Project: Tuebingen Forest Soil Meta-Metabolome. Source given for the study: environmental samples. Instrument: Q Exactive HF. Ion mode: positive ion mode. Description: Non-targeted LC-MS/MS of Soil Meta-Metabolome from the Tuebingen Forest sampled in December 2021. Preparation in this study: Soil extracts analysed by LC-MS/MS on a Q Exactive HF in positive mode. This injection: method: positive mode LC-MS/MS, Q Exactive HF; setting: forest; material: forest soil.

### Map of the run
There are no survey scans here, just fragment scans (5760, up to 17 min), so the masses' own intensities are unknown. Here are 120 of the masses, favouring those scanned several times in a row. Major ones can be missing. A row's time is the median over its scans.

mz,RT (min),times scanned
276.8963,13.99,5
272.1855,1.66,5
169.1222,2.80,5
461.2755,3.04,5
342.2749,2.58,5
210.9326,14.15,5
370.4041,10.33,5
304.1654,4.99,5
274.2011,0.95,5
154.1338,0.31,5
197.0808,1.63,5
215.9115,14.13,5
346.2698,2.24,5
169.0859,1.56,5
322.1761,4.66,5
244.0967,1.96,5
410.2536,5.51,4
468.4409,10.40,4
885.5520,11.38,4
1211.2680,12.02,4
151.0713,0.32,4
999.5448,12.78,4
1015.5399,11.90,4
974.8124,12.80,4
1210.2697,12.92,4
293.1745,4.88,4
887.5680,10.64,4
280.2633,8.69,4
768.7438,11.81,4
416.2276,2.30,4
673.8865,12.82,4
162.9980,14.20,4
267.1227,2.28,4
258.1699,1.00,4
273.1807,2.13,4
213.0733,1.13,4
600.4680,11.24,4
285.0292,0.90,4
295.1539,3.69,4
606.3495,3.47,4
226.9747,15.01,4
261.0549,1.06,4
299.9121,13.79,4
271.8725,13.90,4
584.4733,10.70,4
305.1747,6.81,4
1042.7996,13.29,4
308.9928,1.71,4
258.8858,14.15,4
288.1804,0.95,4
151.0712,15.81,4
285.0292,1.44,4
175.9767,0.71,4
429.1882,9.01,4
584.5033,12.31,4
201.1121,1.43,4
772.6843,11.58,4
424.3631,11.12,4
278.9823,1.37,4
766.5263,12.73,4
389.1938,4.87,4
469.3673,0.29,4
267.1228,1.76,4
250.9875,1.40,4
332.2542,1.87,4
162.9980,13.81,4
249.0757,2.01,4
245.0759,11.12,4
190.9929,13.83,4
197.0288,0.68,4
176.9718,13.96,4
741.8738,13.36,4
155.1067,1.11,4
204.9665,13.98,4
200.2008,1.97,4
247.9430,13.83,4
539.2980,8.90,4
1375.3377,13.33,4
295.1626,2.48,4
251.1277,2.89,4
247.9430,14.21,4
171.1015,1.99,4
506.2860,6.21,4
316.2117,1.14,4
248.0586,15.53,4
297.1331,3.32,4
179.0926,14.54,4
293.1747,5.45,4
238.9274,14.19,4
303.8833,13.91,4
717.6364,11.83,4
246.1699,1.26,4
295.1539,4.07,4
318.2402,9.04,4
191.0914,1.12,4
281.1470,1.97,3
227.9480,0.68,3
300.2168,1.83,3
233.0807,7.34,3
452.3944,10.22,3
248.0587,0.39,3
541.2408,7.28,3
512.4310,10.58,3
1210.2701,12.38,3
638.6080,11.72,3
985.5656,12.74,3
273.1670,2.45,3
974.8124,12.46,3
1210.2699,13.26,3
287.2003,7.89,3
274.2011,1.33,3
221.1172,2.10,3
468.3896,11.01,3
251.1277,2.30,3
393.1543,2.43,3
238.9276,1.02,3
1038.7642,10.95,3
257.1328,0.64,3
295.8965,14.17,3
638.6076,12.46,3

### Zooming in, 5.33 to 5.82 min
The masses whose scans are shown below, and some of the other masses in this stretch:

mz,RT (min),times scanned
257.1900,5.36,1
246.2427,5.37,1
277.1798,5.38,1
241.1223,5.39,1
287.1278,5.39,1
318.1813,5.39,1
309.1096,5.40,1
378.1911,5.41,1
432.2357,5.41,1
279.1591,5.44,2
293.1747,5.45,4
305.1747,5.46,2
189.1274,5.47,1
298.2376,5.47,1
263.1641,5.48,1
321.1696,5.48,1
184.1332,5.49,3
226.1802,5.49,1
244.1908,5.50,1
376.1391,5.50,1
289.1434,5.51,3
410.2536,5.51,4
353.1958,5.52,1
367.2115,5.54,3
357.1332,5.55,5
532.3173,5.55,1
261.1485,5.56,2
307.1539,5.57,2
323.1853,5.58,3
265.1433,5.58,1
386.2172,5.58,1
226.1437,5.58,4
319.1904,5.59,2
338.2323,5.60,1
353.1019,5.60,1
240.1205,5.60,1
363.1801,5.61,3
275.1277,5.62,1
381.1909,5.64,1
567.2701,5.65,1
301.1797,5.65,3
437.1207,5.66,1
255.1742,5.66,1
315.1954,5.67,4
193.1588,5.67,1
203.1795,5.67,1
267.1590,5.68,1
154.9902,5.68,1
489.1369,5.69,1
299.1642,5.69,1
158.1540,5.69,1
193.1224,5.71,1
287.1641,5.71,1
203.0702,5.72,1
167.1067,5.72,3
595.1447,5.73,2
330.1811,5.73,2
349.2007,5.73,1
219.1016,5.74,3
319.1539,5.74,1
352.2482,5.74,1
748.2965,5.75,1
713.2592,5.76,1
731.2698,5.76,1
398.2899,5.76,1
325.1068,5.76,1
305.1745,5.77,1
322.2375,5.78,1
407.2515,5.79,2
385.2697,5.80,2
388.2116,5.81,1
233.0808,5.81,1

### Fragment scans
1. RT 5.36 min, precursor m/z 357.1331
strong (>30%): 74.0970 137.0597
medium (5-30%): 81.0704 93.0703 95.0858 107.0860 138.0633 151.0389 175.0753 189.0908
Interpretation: Ion C20H21O6+, likely [M+H]+ of C20H20O6; structure open. (p = 0.73).
Assigned peaks:
  m/z 189.0908 C12H13O2+
  m/z 175.0753 C11H11O2+
  m/z 151.0389 C8H7O3+
  m/z 137.0597 C8H9O2+
  m/z 107.0860 C8H11+
  m/z 95.0858 C7H11+
  m/z 93.0703 C7H9+
  m/z 81.0704 C6H9+
Chance of each structure:
  24% Pluviatilol, COc1cc(C2OCC3C(c4ccc5c(c4)OCO5)OCC23)ccc1O as [M+H]+
  9% 6-hydroxypinoresinol, COc1cc(C2OCC3C2COC3(O)c2ccc(O)c(OC)c2)ccc1O as [M+H-H2O]+
  67% not listed

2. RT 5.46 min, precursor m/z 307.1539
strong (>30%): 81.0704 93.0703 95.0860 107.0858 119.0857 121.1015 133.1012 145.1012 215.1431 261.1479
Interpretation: Ion C17H23O5+, likely [M+H]+ of C17H22O5; structure open. (p = 0.78).
Assigned peaks:
  m/z 215.1431 C15H19O+
  m/z 119.0857 C9H11+
  m/z 107.0858 C8H11+
  m/z 95.0860 C7H11+
  m/z 93.0703 C7H9+
  m/z 81.0704 C6H9+

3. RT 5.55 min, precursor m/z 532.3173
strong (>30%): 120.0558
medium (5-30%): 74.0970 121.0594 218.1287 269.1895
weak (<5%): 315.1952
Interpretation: By mass alone: 120.0558 C6H6N3+, 74.0970 C4H12N+.

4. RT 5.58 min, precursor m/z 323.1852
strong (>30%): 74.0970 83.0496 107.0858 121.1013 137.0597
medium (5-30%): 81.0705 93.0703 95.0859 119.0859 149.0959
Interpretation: Ion C18H27O5+, likely [M+H]+ of C18H26O5; structure open. (p = 0.84).
Assigned peaks:
  m/z 137.0597 C8H9O2+
  m/z 119.0859 C9H11+
  m/z 107.0858 C8H11+
  m/z 95.0859 C7H11+
  m/z 93.0703 C7H9+
  m/z 83.0496 C5H7O+
  m/z 81.0705 C6H9+

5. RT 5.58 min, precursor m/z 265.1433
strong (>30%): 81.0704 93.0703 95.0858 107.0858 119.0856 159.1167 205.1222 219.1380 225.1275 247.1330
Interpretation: Ion formula C15H21O4+; adduct and structure open. (p = 1.00).
Assigned peaks:
  m/z 247.1330 C15H19O3+
  m/z 219.1380 C14H19O2+
  m/z 205.1222 C13H17O2+
  m/z 119.0856 C9H11+
  m/z 107.0858 C8H11+
  m/z 95.0858 C7H11+
  m/z 93.0703 C7H9+
  m/z 81.0704 C6H9+

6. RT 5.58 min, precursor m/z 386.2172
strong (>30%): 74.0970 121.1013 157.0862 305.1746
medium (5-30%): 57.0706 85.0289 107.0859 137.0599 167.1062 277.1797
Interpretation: Ion formula C19H32NO7+; adduct and structure open. (p = 1.00).
Assigned peaks:
  m/z 305.1746 C18H25O4+
  m/z 277.1797 C17H25O3+
  m/z 167.1062 C10H15O2+
  m/z 157.0862 C8H13O3+
  m/z 137.0599 C8H9O2+
  m/z 107.0859 C8H11+
  m/z 85.0289 C4H5O2+
  m/z 57.0706 C4H9+

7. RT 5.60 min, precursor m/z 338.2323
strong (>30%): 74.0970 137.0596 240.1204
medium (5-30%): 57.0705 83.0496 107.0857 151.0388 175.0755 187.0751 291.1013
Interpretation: Ion formula probably C19H32NO4+. (p = 0.87).
Assigned peaks:
  m/z 175.0755 C11H11O2+
  m/z 151.0388 C8H7O3+
  m/z 137.0596 C8H9O2+
  m/z 107.0857 C8H11+
  m/z 83.0496 C5H7O+
  m/z 57.0705 C4H9+

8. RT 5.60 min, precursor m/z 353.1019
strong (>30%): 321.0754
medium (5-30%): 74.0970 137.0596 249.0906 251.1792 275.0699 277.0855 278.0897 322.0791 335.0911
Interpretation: Ion C20H17O6+, likely [M+H]+ of C20H16O6; structure open.

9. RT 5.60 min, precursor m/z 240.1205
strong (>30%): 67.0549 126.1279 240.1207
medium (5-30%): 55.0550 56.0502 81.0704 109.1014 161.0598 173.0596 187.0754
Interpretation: Ion formula C10H19NNaO4+; adduct and structure open. This ion alone may not settle the call. (p = 0.97).
Assigned peaks:
  m/z 240.1207 C10H19NNaO4+ (precursor)
  m/z 126.1279 C8H16N+
  m/z 109.1014 C8H13+
  m/z 81.0704 C6H9+
  m/z 67.0549 C5H7+
  m/z 56.0502 C3H6N+
  m/z 55.0550 C4H7+

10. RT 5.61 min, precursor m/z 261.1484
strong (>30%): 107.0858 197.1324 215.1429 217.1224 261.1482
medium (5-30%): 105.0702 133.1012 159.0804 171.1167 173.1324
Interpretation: Ion formula C16H21O3+; adduct and structure open. (p = 1.00).
Assigned peaks:
  m/z 261.1482 C16H21O3+ (precursor)
  m/z 217.1224 C14H17O2+
  m/z 215.1429 C15H19O+
  m/z 197.1324 C15H17+
  m/z 173.1324 C13H17+
  m/z 171.1167 C13H15+
  m/z 159.0804 C11H11O+
  m/z 107.0858 C8H11+
  m/z 105.0702 C8H9+

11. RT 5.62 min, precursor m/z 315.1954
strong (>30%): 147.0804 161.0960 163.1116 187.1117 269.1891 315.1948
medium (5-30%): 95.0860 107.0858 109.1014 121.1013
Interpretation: Ion C20H27O3+, likely [M+H]+ of C20H26O3; structure open. (p = 0.70). Likely class: Prenol lipids.
Assigned peaks:
  m/z 315.1948 C20H27O3+ (precursor)
  m/z 187.1117 C13H15O+
  m/z 163.1116 C11H15O+
  m/z 161.0960 C11H13O+
  m/z 109.1014 C8H13+
  m/z 107.0858 C8H11+
  m/z 95.0860 C7H11+

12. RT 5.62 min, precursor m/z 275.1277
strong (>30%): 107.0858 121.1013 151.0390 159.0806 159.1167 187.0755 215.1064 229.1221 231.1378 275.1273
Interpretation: Ion formula C16H19O4+; adduct and structure open. (p = 0.98).
Assigned peaks:
  m/z 275.1273 C16H19O4+ (precursor)
  m/z 231.1378 C15H19O2+
  m/z 229.1221 C15H17O2+
  m/z 215.1064 C14H15O2+
  m/z 187.0755 C12H11O2+
  m/z 159.0806 C11H11O+
  m/z 151.0390 C8H7O3+
  m/z 107.0858 C8H11+

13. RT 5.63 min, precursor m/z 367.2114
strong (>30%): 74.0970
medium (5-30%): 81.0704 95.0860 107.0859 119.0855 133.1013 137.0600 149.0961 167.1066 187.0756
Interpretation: Ion C20H31O6+, likely [M+H]+ of C20H30O6; structure open. (p = 0.81).
Assigned peaks:
  m/z 187.0756 C12H11O2+
  m/z 167.1066 C10H15O2+
  m/z 137.0600 C8H9O2+
  m/z 119.0855 C9H11+
  m/z 107.0859 C8H11+
  m/z 95.0860 C7H11+
  m/z 81.0704 C6H9+

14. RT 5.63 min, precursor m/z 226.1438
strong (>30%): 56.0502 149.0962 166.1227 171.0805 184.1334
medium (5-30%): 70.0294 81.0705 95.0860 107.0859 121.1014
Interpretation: Ion formula C12H20NO3+; adduct and structure open. (p = 0.99).
Assigned peaks:
  m/z 184.1334 C10H18NO2+
  m/z 166.1227 C10H16NO+
  m/z 107.0859 C8H11+
  m/z 95.0860 C7H11+
  m/z 81.0705 C6H9+
  m/z 70.0294 C3H4NO+
  m/z 56.0502 C3H6N+

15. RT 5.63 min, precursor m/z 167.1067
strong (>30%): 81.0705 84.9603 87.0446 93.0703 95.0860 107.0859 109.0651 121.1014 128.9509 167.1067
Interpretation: Ion formula C10H15O2+; adduct and structure open. (p = 1.00).
Assigned peaks:
  m/z 167.1067 C10H15O2+ (precursor)
  m/z 109.0651 C7H9O+
  m/z 107.0859 C8H11+
  m/z 95.0860 C7H11+
  m/z 93.0703 C7H9+
  m/z 87.0446 C4H7O2+
  m/z 81.0705 C6H9+

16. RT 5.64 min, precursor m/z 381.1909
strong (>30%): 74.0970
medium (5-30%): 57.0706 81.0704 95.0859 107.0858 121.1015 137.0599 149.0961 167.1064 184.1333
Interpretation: Ion C20H29O7+, likely [M+H]+ of C20H28O7; structure open. Much of the strong signal is not assigned to this ion.

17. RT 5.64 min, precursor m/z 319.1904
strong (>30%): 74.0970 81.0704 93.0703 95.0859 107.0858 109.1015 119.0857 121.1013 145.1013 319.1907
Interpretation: Ion formula C19H27O4+; adduct and structure open. (p = 1.00).
Assigned peaks:
  m/z 319.1907 C19H27O4+ (precursor)
  m/z 119.0857 C9H11+
  m/z 109.1015 C8H13+
  m/z 107.0858 C8H11+
  m/z 95.0859 C7H11+
  m/z 93.0703 C7H9+
  m/z 81.0704 C6H9+

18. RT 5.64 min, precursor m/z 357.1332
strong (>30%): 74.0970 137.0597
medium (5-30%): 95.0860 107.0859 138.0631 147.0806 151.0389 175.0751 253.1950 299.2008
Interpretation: Ion C20H21O6+, likely [M+H]+ of C20H20O6; structure open. (p = 0.73).
Assigned peaks:
  m/z 175.0751 C11H11O2+
  m/z 151.0389 C8H7O3+
  m/z 137.0597 C8H9O2+
  m/z 107.0859 C8H11+
  m/z 95.0860 C7H11+
Chance of each structure:
  24% Pluviatilol, COc1cc(C2OCC3C(c4ccc5c(c4)OCO5)OCC23)ccc1O as [M+H]+
  9% 6-hydroxypinoresinol, COc1cc(C2OCC3C2COC3(O)c2ccc(O)c(OC)c2)ccc1O as [M+H-H2O]+
  67% not listed

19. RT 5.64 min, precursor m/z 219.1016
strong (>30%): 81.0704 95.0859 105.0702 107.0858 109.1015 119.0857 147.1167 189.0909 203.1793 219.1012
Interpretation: Ion C13H15O3+, likely [M+H]+ of C13H14O3; structure open. (p = 0.78).
Assigned peaks:
  m/z 219.1012 C13H15O3+ (precursor)
  m/z 189.0909 C12H13O2+
  m/z 147.1167 C11H15+
  m/z 119.0857 C9H11+
  m/z 107.0858 C8H11+
  m/z 105.0702 C8H9+
  m/z 95.0859 C7H11+
  m/z 81.0704 C6H9+

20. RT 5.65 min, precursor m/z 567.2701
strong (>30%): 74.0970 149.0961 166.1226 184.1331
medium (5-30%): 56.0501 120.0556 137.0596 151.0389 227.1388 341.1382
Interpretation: By mass alone: 166.1226 C10H16NO+, 151.0389 C8H7O3+, 120.0556 C6H6N3+, 74.0970 C4H12N+, 56.0501 C3H6N+.

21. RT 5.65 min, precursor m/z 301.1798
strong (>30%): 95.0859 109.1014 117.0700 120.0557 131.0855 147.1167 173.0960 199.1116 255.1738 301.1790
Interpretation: Ion C19H25O3+, likely [M+H]+ of C19H24O3; structure open. (p = 0.83).
Assigned peaks:
  m/z 301.1790 C19H25O3+ (precursor)
  m/z 199.1116 C14H15O+
  m/z 173.0960 C12H13O+
  m/z 147.1167 C11H15+
  m/z 117.0700 C9H9+
  m/z 109.1014 C8H13+
  m/z 95.0859 C7H11+
Chance of each structure for C19H24O3 [M+H]+:
  32% Angustanoic acid G, CC(=O)c1ccc2c(c1)CCC1C(C)(C(=O)O)CCCC21C
  68% not listed

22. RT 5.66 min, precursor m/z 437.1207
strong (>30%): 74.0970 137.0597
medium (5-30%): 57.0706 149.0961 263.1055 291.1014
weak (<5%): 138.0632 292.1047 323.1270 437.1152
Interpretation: Ion formula probably C22H22NaO8+. This spectrum alone may not be enough to confirm it. Much of the strong signal is not assigned to this ion.

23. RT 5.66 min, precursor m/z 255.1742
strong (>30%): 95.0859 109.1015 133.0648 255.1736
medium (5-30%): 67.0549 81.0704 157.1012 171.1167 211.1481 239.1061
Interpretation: Ion formula C18H23O+; adduct and structure open. (p = 1.00).
Assigned peaks:
  m/z 255.1736 C18H23O+ (precursor)
  m/z 211.1481 C16H19+
  m/z 171.1167 C13H15+
  m/z 157.1012 C12H13+
  m/z 133.0648 C9H9O+
  m/z 109.1015 C8H13+
  m/z 95.0859 C7H11+
  m/z 81.0704 C6H9+
  m/z 67.0549 C5H7+

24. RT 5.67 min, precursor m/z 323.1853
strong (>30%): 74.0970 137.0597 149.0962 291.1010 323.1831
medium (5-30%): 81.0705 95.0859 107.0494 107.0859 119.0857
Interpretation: By mass alone: 119.0857 C9H11+, 107.0859 C8H11+, 107.0494 C7H7O+, 95.0859 C7H11+, 81.0705 C6H9+, 74.0970 C4H12N+.

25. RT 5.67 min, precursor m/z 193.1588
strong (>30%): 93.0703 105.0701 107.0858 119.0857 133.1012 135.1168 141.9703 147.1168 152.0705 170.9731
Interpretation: Ion C13H21O+, likely [M+H]+ of C13H20O; structure open. (p = 0.93).
Assigned peaks:
  m/z 147.1168 C11H15+
  m/z 135.1168 C10H15+
  m/z 119.0857 C9H11+
  m/z 107.0858 C8H11+
  m/z 105.0701 C8H9+
  m/z 93.0703 C7H9+

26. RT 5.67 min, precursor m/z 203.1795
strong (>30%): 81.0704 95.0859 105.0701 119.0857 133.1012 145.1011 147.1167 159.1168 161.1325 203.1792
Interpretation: Ion formula C15H23+; adduct and structure open. (p = 1.00).
Assigned peaks:
  m/z 203.1792 C15H23+ (precursor)
  m/z 161.1325 C12H17+
  m/z 147.1167 C11H15+
  m/z 119.0857 C9H11+
  m/z 105.0701 C8H9+
  m/z 95.0859 C7H11+
  m/z 81.0704 C6H9+

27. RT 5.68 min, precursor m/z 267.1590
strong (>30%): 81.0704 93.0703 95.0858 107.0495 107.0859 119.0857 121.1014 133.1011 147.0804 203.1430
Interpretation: Ion C15H23O4+, likely [M+H]+ of C15H22O4; structure open. (p = 0.91).
Assigned peaks:
  m/z 203.1430 C14H19O+
  m/z 119.0857 C9H11+
  m/z 107.0859 C8H11+
  m/z 107.0495 C7H7O+
  m/z 95.0858 C7H11+
  m/z 93.0703 C7H9+
  m/z 81.0704 C6H9+

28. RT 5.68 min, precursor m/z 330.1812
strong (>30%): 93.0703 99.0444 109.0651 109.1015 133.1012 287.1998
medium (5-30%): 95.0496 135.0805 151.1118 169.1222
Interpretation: Candidate ion formulas, none certain: C18H24N3O3+ 0.57. Top candidate: [M+H]+ of C18H23N3O3. Assuming C18H24N3O3+: peaks explained: 169.1222 C10H17O2+, 151.1118 C10H15O+, 109.1015 C8H13+, 109.0651 C7H9O+, 99.0444 C5H7O2+, 95.0496 C6H7O+, 93.0703 C7H9+.

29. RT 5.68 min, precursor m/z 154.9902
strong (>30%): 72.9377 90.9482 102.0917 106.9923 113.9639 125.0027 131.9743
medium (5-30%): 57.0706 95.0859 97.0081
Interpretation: Probably not a sample metabolite as such: iron adduct ion, FeC4H7N2O+. (p = 0.90)

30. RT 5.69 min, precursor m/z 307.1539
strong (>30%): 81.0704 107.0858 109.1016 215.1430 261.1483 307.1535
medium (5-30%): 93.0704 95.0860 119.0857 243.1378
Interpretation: Ion C17H23O5+, likely [M+H]+ of C17H22O5; structure open. (p = 0.73).
Assigned peaks:
  m/z 307.1535 C17H23O5+ (precursor)
  m/z 261.1483 C16H21O3+
  m/z 243.1378 C16H19O2+
  m/z 215.1430 C15H19O+
  m/z 119.0857 C9H11+
  m/z 109.1016 C8H13+
  m/z 107.0858 C8H11+
  m/z 95.0860 C7H11+
  m/z 93.0704 C7H9+
  m/z 81.0704 C6H9+
Chance of each structure for C17H22O5 [M+H]+:
  12% Tenulin, CC1CC2OC(=O)C3(C)C2C(OC3(C)O)C2(C)C(=O)C=CC12
  7% CC1CCC23C4C(=O)OC2(C1)OC1OC(=O)C4C1(C)C3(C)C
  6% CC(C)(C)C1C2OC(=O)C1C1(C)CC3OC34C(=O)OC2C14C
  75% not listed

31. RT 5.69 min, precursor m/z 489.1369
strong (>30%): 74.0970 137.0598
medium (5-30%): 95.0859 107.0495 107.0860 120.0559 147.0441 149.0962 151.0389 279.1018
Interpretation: Ion formula probably C22H26NaO11+. (p = 0.56).
Assigned peaks:
  m/z 279.1018 C18H15O3+
  m/z 151.0389 C8H7O3+
  m/z 147.0441 C9H7O2+
  m/z 137.0598 C8H9O2+
  m/z 107.0860 C8H11+
  m/z 107.0495 C7H7O+
  m/z 95.0859 C7H11+

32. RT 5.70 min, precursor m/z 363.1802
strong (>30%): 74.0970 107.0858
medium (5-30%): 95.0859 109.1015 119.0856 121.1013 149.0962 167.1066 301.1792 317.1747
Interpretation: Ion formula C20H27O6+; adduct and structure open. (p = 1.00).
Assigned peaks:
  m/z 317.1747 C19H25O4+
  m/z 167.1066 C10H15O2+
  m/z 119.0856 C9H11+
  m/z 109.1015 C8H13+
  m/z 107.0858 C8H11+
  m/z 95.0859 C7H11+

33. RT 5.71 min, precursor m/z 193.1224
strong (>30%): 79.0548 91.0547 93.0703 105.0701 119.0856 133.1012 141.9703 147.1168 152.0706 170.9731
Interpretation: Ion formula C12H17O2+; adduct and structure open. (p = 1.00).
Assigned peaks:
  m/z 147.1168 C11H15+
  m/z 119.0856 C9H11+
  m/z 105.0701 C8H9+
  m/z 93.0703 C7H9+
  m/z 91.0547 C7H7+
  m/z 79.0548 C6H7+

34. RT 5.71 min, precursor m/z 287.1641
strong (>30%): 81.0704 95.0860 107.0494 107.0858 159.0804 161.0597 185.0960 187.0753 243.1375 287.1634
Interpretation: Ion formula C18H23O3+; adduct and structure open. (p = 0.98).
Assigned peaks:
  m/z 287.1634 C18H23O3+ (precursor)
  m/z 187.0753 C12H11O2+
  m/z 185.0960 C13H13O+
  m/z 161.0597 C10H9O2+
  m/z 159.0804 C11H11O+
  m/z 107.0858 C8H11+
  m/z 107.0494 C7H7O+
  m/z 95.0860 C7H11+
  m/z 81.0704 C6H9+

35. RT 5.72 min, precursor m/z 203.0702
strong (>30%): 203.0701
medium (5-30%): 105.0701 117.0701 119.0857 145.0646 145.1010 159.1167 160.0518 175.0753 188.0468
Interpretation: Ion formula C12H11O3+; adduct and structure open. (p = 0.98).
Assigned peaks:
  m/z 203.0701 C12H11O3+ (precursor)
  m/z 188.0468 C11H8O3+•
  m/z 175.0753 C11H11O2+
  m/z 160.0518 C10H8O2+•
  m/z 145.0646 C10H9O+
  m/z 119.0857 C9H11+
  m/z 117.0701 C9H9+
  m/z 105.0701 C8H9+

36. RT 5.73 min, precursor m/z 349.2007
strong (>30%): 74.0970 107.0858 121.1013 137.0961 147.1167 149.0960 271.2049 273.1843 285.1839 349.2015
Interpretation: Ion C20H29O5+, likely [M+H]+ of C20H28O5; structure open. (p = 0.74).
Assigned peaks:
  m/z 349.2015 C20H29O5+ (precursor)
  m/z 147.1167 C11H15+
  m/z 137.0961 C9H13O+
  m/z 107.0858 C8H11+

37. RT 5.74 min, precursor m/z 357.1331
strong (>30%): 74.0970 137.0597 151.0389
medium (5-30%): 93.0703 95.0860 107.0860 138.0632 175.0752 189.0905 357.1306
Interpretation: Ion C20H21O6+, likely [M+H]+ of C20H20O6; structure open. (p = 0.73).
Assigned peaks:
  m/z 357.1306 C20H21O6+ (precursor)
  m/z 189.0905 C12H13O2+
  m/z 175.0752 C11H11O2+
  m/z 151.0389 C8H7O3+
  m/z 137.0597 C8H9O2+
  m/z 107.0860 C8H11+
  m/z 95.0860 C7H11+
  m/z 93.0703 C7H9+
Chance of each structure:
  24% Pluviatilol, COc1cc(C2OCC3C(c4ccc5c(c4)OCO5)OCC23)ccc1O as [M+H]+
  9% 6-hydroxypinoresinol, COc1cc(C2OCC3C2COC3(O)c2ccc(O)c(OC)c2)ccc1O as [M+H-H2O]+
  67% not listed

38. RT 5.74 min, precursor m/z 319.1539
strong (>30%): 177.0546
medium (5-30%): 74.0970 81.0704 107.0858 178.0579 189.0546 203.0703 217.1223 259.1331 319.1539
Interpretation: Ion C18H23O5+, likely [M+H]+ of C18H22O5; structure open. (p = 0.90).
Assigned peaks:
  m/z 319.1539 C18H23O5+ (precursor)
  m/z 259.1331 C16H19O3+
  m/z 217.1223 C14H17O2+
  m/z 203.0703 C12H11O3+
  m/z 189.0546 C11H9O3+
  m/z 177.0546 C10H9O3+
  m/z 107.0858 C8H11+
  m/z 81.0704 C6H9+

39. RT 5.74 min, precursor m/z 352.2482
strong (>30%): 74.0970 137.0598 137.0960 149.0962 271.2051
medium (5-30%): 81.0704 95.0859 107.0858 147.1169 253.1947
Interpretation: Ion formula C20H34NO4+; adduct and structure open. (p = 1.00).
Assigned peaks:
  m/z 253.1947 C19H25+
  m/z 147.1169 C11H15+
  m/z 137.0960 C9H13O+
  m/z 137.0598 C8H9O2+
  m/z 107.0858 C8H11+
  m/z 95.0859 C7H11+
  m/z 81.0704 C6H9+

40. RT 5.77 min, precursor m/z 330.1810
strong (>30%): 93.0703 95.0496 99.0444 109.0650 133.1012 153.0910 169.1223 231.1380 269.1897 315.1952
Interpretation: Candidate ion formulas, none certain: C18H24N3O3+ 0.68. Top candidate: [M+H]+ of C18H23N3O3. Assuming C18H24N3O3+: assigned product ions: 231.1380 C15H19O2+, 169.1223 C10H17O2+, 153.0910 C9H13O2+, 109.0650 C7H9O+, 99.0444 C5H7O2+, 95.0496 C6H7O+, 93.0703 C7H9+.

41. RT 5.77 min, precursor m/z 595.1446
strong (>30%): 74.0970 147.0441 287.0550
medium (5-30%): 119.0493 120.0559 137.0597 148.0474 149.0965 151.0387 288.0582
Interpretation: Tentatively Tiliroside, O=C(C=Cc1ccc(O)cc1)OCC1OC(Oc2c(-c3ccc(O)cc3)oc3cc(O)cc(O)c3c2=O)C(O)C(O)C1O or a related isomer (C30H26O13, [M+H]+). (p = 0.54).
Assigned peaks:
  m/z 287.0550 C15H11O6+
  m/z 151.0387 C8H7O3+
  m/z 147.0441 C9H7O2+
  m/z 137.0597 C8H9O2+
  m/z 119.0493 C8H7O+

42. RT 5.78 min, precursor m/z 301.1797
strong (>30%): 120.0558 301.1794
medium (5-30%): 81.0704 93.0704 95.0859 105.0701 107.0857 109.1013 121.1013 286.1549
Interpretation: Ion formula C19H25O3+; adduct and structure open. (p = 1.00).
Assigned peaks:
  m/z 301.1794 C19H25O3+ (precursor)
  m/z 109.1013 C8H13+
  m/z 107.0857 C8H11+
  m/z 105.0701 C8H9+
  m/z 95.0859 C7H11+
  m/z 93.0704 C7H9+
  m/z 81.0704 C6H9+

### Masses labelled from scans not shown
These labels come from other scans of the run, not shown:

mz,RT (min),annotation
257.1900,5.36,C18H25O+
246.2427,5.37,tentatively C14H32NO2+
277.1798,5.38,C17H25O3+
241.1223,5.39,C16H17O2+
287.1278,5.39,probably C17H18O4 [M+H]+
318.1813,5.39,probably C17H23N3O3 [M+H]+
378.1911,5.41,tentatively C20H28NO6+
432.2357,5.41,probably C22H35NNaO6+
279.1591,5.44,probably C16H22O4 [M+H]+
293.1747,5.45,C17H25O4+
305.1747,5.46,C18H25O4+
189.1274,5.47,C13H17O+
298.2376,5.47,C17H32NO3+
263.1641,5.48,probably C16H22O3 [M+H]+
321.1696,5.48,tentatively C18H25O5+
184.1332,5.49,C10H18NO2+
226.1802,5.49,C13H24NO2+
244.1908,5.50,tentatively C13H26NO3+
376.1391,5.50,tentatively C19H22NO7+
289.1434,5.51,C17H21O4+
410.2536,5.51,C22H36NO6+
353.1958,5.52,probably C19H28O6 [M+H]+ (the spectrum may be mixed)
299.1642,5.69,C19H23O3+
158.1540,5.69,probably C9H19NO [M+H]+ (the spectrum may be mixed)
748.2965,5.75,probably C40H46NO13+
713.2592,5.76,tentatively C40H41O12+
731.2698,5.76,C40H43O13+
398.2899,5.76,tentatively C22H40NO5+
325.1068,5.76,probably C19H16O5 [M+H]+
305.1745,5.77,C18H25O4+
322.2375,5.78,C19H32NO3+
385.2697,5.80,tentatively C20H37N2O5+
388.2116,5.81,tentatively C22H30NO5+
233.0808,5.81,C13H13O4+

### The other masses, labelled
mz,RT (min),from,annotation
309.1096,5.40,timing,probably [M+Na]+ of the molecule that gives 287.1278 (C17H18O4)
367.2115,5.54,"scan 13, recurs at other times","probably C20H30O6 [M+H]+ (perhaps background, or a peak's tail)"
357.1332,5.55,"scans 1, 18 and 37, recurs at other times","probably C20H20O6 [M+H]+ (perhaps background, or a peak's tail)"
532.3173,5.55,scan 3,not assigned
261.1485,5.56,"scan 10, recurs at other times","C16H21O3+ (perhaps background, or a peak's tail)"
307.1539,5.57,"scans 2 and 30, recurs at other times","probably C17H22O5 [M+H]+ (perhaps background, or a peak's tail)"
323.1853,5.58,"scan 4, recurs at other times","probably C18H26O5 [M+H]+ (perhaps background, or a peak's tail)"
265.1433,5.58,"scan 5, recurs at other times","C15H21O4+ (perhaps background, or a peak's tail)"
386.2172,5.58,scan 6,C19H32NO7+
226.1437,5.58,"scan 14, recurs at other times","C12H20NO3+ (perhaps background, or a peak's tail)"
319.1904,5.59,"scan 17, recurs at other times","C19H27O4+ (perhaps background, or a peak's tail)"
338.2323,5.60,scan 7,tentatively C19H32NO4+
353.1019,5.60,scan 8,probably C20H16O6 [M+H]+
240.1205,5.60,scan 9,probably C10H19NNaO4+
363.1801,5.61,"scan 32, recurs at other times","C20H27O6+ (perhaps background, or a peak's tail)"
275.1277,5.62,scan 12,C16H19O4+
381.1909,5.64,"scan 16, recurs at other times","probably C20H28O7 [M+H]+ (the spectrum may be mixed) (perhaps background, or a peak's tail)"
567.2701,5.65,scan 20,not assigned
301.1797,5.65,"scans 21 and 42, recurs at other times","probably C19H24O3 [M+H]+ (perhaps background, or a peak's tail)"
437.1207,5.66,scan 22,tentatively C22H22NaO8+ (the spectrum may be mixed)
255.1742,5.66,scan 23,C18H23O+
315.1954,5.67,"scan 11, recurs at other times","probably C20H26O3 [M+H]+ (perhaps background, or a peak's tail)"
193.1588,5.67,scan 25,probably C13H20O [M+H]+
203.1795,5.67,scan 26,C15H23+
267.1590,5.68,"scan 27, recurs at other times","probably C15H22O4 [M+H]+ (perhaps background, or a peak's tail)"
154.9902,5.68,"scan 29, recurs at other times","probably an iron adduct ion (perhaps background, or a peak's tail)"
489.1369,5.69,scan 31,tentatively C22H26NaO11+
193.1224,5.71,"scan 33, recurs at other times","C12H17O2+ (perhaps background, or a peak's tail)"
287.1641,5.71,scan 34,C18H23O3+
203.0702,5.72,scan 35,C12H11O3+
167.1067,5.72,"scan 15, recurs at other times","C10H15O2+ (perhaps background, or a peak's tail)"
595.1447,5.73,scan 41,"tentatively Tiliroside or an isomer, C30H26O13 [M+H]+"
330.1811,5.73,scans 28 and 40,not assigned
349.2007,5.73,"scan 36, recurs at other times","probably C20H28O5 [M+H]+ (perhaps background, or a peak's tail)"
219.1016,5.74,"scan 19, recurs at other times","probably C13H14O3 [M+H]+ (perhaps background, or a peak's tail)"
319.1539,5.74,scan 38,probably C18H22O5 [M+H]+
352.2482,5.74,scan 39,C20H34NO4+
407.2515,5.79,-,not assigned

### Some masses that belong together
- At 5.39 min, 2 masses probably come from one molecule, C17H18O4: 287.1278 [M+H]+ and 309.1096 [M+Na]+.